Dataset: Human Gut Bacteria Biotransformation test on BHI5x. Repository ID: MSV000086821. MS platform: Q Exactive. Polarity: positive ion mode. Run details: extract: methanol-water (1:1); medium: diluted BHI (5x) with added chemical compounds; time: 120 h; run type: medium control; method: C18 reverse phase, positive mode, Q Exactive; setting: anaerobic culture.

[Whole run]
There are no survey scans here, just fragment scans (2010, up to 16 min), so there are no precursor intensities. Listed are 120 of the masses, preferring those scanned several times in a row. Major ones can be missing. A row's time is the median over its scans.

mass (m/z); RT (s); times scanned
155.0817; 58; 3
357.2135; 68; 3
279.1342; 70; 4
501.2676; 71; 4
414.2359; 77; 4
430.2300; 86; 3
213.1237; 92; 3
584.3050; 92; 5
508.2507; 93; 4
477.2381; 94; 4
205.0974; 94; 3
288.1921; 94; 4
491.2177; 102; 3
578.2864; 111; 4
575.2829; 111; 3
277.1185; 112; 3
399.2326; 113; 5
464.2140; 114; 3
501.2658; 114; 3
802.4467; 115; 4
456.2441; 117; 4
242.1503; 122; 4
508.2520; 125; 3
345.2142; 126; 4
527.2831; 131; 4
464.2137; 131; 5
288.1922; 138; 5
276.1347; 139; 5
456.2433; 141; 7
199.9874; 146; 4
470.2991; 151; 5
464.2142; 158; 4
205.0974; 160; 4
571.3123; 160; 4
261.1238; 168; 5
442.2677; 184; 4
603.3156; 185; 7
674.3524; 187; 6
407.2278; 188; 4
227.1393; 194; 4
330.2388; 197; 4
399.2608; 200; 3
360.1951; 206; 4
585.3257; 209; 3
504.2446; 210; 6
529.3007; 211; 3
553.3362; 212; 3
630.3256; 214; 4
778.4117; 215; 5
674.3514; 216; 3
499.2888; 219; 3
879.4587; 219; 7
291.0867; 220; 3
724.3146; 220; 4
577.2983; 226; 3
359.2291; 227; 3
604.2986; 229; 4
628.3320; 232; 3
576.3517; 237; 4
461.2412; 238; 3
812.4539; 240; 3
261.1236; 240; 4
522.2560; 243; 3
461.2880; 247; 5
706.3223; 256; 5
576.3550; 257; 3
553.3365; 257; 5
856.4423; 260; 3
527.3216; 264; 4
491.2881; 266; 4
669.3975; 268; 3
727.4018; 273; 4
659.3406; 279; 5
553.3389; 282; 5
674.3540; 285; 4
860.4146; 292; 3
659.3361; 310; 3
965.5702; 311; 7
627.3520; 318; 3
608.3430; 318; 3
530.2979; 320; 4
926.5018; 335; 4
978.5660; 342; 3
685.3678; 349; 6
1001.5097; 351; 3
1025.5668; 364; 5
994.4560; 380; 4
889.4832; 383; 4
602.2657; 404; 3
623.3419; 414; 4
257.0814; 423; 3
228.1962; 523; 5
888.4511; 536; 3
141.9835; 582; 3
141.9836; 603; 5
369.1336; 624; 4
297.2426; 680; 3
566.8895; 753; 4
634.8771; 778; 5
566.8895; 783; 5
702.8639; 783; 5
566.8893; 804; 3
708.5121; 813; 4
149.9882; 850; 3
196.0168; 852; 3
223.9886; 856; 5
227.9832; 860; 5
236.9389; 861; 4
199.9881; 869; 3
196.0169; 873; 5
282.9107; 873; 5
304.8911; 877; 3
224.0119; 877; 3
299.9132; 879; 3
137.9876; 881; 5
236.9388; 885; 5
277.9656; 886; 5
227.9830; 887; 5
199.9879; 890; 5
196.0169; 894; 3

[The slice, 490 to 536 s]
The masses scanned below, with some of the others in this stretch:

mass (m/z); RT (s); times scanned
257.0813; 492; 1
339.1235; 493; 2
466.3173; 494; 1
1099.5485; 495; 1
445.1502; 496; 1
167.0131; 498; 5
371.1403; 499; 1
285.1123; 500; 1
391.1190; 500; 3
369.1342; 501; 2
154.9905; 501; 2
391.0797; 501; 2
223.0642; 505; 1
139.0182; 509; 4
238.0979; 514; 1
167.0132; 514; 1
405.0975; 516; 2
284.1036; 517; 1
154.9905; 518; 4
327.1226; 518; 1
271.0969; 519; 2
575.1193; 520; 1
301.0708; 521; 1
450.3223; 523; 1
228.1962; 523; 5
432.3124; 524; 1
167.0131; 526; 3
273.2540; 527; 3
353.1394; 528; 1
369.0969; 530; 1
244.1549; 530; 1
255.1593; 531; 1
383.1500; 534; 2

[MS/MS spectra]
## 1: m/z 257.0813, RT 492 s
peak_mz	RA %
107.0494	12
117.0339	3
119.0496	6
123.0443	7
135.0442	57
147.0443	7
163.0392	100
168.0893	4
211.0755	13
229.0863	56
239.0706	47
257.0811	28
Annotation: Peaks explained: 239.0706 C15H11O3+, 229.0863 C14H13O3+, 211.0755 C14H11O2+, 163.0392 C9H7O3+, 135.0442 C8H7O2+, 107.0494 C7H7O+. C15H13O4+; most likely C15H12O4 as [M+H]+. No structure assigned.
Candidates for C15H12O4 [M+H]+, with the chance of each:
- 5-hydroxy-3-(4-hydroxyphenyl)-2,3-dihydrochromen-4-one, O=C1c2c(O)cccc2OCC1c1ccc(O)cc1 0.07
- 2-Dehydro-O-desmethylangolensin, C=C(C(=O)c1ccc(O)cc1O)c1ccc(O)cc1 0.05
- none of these 0.88

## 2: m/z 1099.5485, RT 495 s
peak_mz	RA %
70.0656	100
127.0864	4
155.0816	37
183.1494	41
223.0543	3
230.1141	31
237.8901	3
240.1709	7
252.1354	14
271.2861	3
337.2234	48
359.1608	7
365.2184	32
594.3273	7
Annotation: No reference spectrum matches. No confident formula. Low-mass fragments fit 155.0816 C7H11N2O2+, 70.0656 C4H8N+. Often a marker: 70.0656 (proline immonium); isomers are possible.

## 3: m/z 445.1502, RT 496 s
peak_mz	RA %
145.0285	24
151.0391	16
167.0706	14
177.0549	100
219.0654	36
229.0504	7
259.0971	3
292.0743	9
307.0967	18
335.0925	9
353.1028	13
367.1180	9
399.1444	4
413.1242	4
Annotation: Peaks explained: 307.0967 C19H15O4+, 219.0654 C12H11O4+, 177.0549 C10H9O3+, 167.0706 C9H11O3+, 151.0391 C8H7O3+, 145.0285 C9H5O2+. Ion formula C23H25O9+; adduct and structure open.

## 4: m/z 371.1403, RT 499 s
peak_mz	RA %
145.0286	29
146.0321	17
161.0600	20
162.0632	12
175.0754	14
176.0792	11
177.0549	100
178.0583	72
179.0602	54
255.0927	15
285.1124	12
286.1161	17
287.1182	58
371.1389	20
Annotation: Tentative composition C21H21O6+. What was isolated is the M+2 isotope of that ion.

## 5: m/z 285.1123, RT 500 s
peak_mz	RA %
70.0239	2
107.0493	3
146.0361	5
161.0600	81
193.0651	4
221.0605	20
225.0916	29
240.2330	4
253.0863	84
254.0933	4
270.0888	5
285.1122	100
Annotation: Peaks explained: 253.0863 C16H13O3+, 225.0916 C15H13O2+, 221.0605 C15H9O2+, 193.0651 C14H9O+, 161.0600 C10H9O2+, 107.0493 C7H7O+. Ion formula C17H17O4+; adduct and structure open.

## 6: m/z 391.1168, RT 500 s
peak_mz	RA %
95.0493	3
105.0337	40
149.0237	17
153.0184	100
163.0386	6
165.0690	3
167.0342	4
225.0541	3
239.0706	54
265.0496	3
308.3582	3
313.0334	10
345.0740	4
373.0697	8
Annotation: Tentative composition C21H20NaO6+. A better scan would help confirm this.
Candidates for C21H20O6 [M+Na]+, with the chance of each:
- curcumin, COc1cc(C=CC(=O)CC(=O)C=Cc2ccc(O)c(OC)c2)ccc1O 0.13
- none of these 0.87

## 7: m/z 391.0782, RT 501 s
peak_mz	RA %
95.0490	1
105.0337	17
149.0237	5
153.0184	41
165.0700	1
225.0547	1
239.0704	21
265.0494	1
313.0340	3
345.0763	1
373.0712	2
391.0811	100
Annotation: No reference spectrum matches. Ranked ion formulas (unconfirmed): C20H16NaO7+ 0.25.

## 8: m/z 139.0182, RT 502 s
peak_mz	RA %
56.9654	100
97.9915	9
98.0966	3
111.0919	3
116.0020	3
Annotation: Likely calcium adduct ion: CaC4H7N2O+. A better scan would help confirm this.

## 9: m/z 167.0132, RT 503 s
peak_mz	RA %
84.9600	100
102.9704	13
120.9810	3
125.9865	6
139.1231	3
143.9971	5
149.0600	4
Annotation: Likely inorganic or metal-containing ion.

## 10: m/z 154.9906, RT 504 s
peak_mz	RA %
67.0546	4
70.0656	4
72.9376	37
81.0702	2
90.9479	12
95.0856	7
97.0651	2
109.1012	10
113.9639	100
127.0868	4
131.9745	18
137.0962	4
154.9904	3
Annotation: Likely inorganic or metal-containing ion.

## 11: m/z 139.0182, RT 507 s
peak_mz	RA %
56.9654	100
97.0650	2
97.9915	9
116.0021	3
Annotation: Likely calcium adduct ion: CaC4H7N2O+. A better scan would help confirm this.

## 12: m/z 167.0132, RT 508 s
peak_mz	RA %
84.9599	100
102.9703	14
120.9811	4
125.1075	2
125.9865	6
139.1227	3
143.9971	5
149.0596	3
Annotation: Likely inorganic or metal-containing ion.

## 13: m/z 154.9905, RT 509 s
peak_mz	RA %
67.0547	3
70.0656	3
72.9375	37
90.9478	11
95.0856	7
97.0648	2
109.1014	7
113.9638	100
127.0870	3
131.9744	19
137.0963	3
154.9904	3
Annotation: Likely inorganic or metal-containing ion.

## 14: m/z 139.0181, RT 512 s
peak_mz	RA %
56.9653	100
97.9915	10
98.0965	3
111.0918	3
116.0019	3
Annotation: Likely calcium adduct ion: CaC4H7N2O+. A better scan would help confirm this.

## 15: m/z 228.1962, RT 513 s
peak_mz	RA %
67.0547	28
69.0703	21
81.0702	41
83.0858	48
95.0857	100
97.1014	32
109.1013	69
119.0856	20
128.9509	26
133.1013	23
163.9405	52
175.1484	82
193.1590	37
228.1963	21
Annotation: Fragment formulas: 193.1590 C13H21O+, 175.1484 C13H19+, 109.1013 C8H13+, 95.0857 C7H11+, 83.0858 C6H11+, 81.0702 C6H9+. Ion formula C13H26NO2+; adduct and structure open. Likely class: Fatty Acyls.

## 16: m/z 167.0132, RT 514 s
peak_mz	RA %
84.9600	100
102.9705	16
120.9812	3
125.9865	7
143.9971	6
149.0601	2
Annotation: Likely inorganic or metal-containing ion.

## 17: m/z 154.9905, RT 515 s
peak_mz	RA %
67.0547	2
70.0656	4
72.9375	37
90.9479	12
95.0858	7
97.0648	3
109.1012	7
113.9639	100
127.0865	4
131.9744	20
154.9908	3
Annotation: Likely inorganic or metal-containing ion.

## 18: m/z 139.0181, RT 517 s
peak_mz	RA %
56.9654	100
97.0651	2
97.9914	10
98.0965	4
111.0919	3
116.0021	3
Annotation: Likely calcium adduct ion: CaC4H7N2O+. A better scan would help confirm this.

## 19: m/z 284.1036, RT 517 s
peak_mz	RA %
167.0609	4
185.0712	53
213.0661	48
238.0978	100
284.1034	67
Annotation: Fragment formulas: 238.0978 C14H12N3O+, 213.0661 C12H9N2O2+, 185.0712 C11H9N2O+. C15H14N3O3+; most likely C15H13N3O3 as [M+H]+. No structure assigned.
Candidates for C15H13N3O3 [M+H]+, with the chance of each:
- 2-(9H-pyrido[3,4-b]indole-3-carbonylamino)propanoic acid, CC(NC(=O)c1cc2c(cn1)[nH]c1ccccc12)C(=O)O 0.29
- CC(NC(=O)c1nccc2c1[nH]c1ccccc12)C(=O)O (in silico) 0.15
- none of these 0.56

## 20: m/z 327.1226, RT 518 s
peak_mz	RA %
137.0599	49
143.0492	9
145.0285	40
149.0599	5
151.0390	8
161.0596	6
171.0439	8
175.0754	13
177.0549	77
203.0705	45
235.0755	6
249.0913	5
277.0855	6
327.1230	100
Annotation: Assigned ions: 177.0549 C10H9O3+, 137.0599 C8H9O2+. [M+H]+ of C19H18O5; best candidate, uncertain: 1,5-Bis(4-hydroxy-3-methoxyphenyl)-1,4-pentadien-3-one, COc1cc(C=CC(=O)C=Cc2ccc(O)c(OC)c2)ccc1O. Likely class: Cinnamic acids and derivatives.
Candidates for C19H18O5 [M+H]+, with the chance of each:
- 1,5-Bis(4-hydroxy-3-methoxyphenyl)-1,4-pentadien-3-one, COc1cc(C=CC(=O)C=Cc2ccc(O)c(OC)c2)ccc1O 0.61
- 1,5-bis(2-hydroxy-5-methoxyphenyl)penta-1,4-dien-3-one, COc1ccc(O)c(C=CC(=O)C=Cc2cc(OC)ccc2O)c1 0.09
- none of these 0.30

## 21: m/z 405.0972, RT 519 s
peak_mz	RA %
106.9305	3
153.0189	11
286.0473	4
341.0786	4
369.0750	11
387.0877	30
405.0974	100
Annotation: Assigned product ions: 387.0877 C23H15O6+, 369.0750 C23H13O5+. C23H17O7+; most likely C23H16O7 as [M+H]+. No structure assigned.

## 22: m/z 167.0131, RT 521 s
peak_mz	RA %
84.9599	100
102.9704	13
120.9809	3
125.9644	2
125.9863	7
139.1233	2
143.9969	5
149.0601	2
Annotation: Likely inorganic or metal-containing ion.

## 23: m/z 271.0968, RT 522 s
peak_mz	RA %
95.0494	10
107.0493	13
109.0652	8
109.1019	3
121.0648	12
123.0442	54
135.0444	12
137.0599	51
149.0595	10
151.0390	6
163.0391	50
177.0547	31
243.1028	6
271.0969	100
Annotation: [M+H]+ of C16H14O4; a weak lead is sativanone, COc1ccc(C2COc3cc(O)ccc3C2=O)cc1 or something close to it. Likely class: Isoflavonoids.
Candidates for C16H14O4 [M+H]+, with the chance of each:
- sativanone, COc1ccc(C2COc3cc(O)ccc3C2=O)cc1 0.36
- Cc1c(O)ccc2c1OC(=O)C(c1ccc(O)cc1)C2 0.04
- none of these 0.60

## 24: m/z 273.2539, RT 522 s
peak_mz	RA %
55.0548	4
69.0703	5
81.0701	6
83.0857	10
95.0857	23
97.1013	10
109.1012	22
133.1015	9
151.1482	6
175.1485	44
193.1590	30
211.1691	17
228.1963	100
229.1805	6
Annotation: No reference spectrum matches. Ranked ion formulas (unconfirmed): C15H33N2O2+ 0.12. Losses from the precursor: C2H7N to 228.1963. Low-mass fragments fit 109.1012 C8H13+, 97.1013 C7H13+, 95.0857 C7H11+, 83.0857 C6H11+, 81.0701 C6H9+.

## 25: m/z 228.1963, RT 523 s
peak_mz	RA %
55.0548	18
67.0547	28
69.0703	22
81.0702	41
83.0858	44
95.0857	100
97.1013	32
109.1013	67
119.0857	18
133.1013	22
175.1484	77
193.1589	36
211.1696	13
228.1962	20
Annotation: Assigned ions: 193.1589 C13H21O+, 175.1484 C13H19+, 109.1013 C8H13+, 95.0857 C7H11+, 83.0858 C6H11+, 81.0702 C6H9+. Ion formula C13H26NO2+; adduct and structure open. Likely class: Fatty Acyls.

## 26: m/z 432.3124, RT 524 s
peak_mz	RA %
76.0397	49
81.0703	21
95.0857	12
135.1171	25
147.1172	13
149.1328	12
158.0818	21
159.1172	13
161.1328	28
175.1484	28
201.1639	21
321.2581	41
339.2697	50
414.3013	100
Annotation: Losses: H2O (water) to 414.3013. [M+H-H2O]+, C26H43NO5, C1C(O)C2C(CCC3(C)C(C(C)CCC(=O)NCC(=O)O)CCC23)C2(C)CCC(O)CC12, Glycoursodeoxycholic acid [level 2]. Class: Lipids and lipid-like molecules > Steroids and steroid derivatives.

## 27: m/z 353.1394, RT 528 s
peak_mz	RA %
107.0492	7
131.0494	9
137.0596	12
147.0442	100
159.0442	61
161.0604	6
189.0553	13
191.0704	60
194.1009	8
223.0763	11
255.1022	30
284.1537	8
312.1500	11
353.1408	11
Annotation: Fragment formulas: 255.1022 C16H15O3+, 191.0704 C11H11O3+, 159.0442 C10H7O2+, 147.0442 C9H7O2+. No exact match. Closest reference: Demethoxycurcumin, COc1cc(C=CC(=O)CC(=O)C=Cc2ccc(O)cc2)ccc1O ([M+H]+ 339.1227), shifted by +14.0157 (+CH2). So [M+H]+ of C21H20O5. Likely change: one more CH2 (methylated form or homolog). The scaffold is a hypothesis.

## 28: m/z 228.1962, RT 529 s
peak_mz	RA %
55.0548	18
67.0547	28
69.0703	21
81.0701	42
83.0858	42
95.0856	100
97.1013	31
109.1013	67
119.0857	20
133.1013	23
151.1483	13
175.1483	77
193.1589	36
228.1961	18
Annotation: Fragment formulas: 175.1483 C13H19+, 109.1013 C8H13+, 95.0856 C7H11+. Ion formula C13H26NO2+; adduct and structure open. Likely class: Fatty Acyls.

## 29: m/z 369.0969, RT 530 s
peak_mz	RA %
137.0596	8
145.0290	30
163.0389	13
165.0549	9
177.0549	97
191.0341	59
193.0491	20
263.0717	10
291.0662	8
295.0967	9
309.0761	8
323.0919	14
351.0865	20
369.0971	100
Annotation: Fragment formulas: 351.0865 C20H15O6+, 191.0341 C10H7O4+, 177.0549 C10H9O3+, 145.0290 C9H5O2+. Ion formula C20H17O7+; adduct and structure open.

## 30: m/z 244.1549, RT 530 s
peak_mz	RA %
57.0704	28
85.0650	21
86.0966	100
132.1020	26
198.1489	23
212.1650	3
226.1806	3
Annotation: Peaks explained: 86.0966 C5H12N+, 57.0704 C4H9+. Ion formula C12H22NO4+; adduct and structure open. Likely class: Carboxylic acids and derivatives.

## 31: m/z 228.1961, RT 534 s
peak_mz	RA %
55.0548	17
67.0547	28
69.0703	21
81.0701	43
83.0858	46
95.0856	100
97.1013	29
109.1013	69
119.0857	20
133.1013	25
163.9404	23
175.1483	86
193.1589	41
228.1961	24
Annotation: Fragments: 175.1483 C13H19+, 109.1013 C8H13+, 95.0856 C7H11+, 83.0858 C6H11+. Ion formula C13H26NO2+; adduct and structure open. Likely class: Fatty Acyls.

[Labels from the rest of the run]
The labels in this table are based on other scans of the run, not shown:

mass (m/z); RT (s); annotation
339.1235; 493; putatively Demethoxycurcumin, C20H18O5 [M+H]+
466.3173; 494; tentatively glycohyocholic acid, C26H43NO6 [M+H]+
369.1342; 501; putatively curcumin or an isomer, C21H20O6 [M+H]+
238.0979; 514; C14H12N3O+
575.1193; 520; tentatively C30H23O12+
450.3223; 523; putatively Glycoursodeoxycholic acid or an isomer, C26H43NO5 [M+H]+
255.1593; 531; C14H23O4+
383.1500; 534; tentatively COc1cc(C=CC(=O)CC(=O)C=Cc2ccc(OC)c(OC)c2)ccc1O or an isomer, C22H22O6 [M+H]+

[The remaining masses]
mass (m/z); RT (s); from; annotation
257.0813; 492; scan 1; probably C15H12O4 [M+H]+
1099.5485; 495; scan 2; unknown
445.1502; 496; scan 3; C23H25O9+
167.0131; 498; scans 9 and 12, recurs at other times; probably an inorganic or metal-containing ion (perhaps background, or a peak's tail)
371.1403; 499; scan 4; perhaps an isotope peak of C21H21O6+
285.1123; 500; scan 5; C17H17O4+
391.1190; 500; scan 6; tentatively C21H20NaO6+
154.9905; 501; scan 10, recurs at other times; probably an inorganic or metal-containing ion (perhaps background, or a peak's tail)
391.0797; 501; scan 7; unknown
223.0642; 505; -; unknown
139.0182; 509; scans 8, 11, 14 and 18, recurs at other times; probably a calcium adduct ion (perhaps background, or a peak's tail)
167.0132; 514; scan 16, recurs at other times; probably an inorganic or metal-containing ion (perhaps background, or a peak's tail)
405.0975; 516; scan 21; probably C23H16O7 [M+H]+
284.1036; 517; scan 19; probably C15H13N3O3 [M+H]+
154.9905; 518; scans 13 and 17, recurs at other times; probably an inorganic or metal-containing ion (perhaps background, or a peak's tail)
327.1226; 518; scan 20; tentatively 1,5-Bis(4-hydroxy-3-methoxyphenyl)-1,4-pentadien-3-one, C19H18O5 [M+H]+
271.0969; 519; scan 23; tentatively sativanone or an isomer, C16H14O4 [M+H]+
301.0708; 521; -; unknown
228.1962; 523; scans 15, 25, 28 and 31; C13H26NO2+
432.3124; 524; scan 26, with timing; probably [M+H-H2O]+ of the molecule that gives 450.3223 (putatively Glycoursodeoxycholic acid or an isomer)
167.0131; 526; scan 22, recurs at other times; probably an inorganic or metal-containing ion (perhaps background, or a peak's tail)
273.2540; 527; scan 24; unknown
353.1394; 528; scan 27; probably C21H20O5 [M+H]+
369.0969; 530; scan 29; C20H17O7+
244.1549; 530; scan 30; C12H22NO4+

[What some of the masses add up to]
- At 523 s, 2 masses probably come from one molecule, putatively Glycoursodeoxycholic acid or an isomer (C26H43NO5): 450.3223 [M+H]+ and 432.3124 [M+H-H2O]+.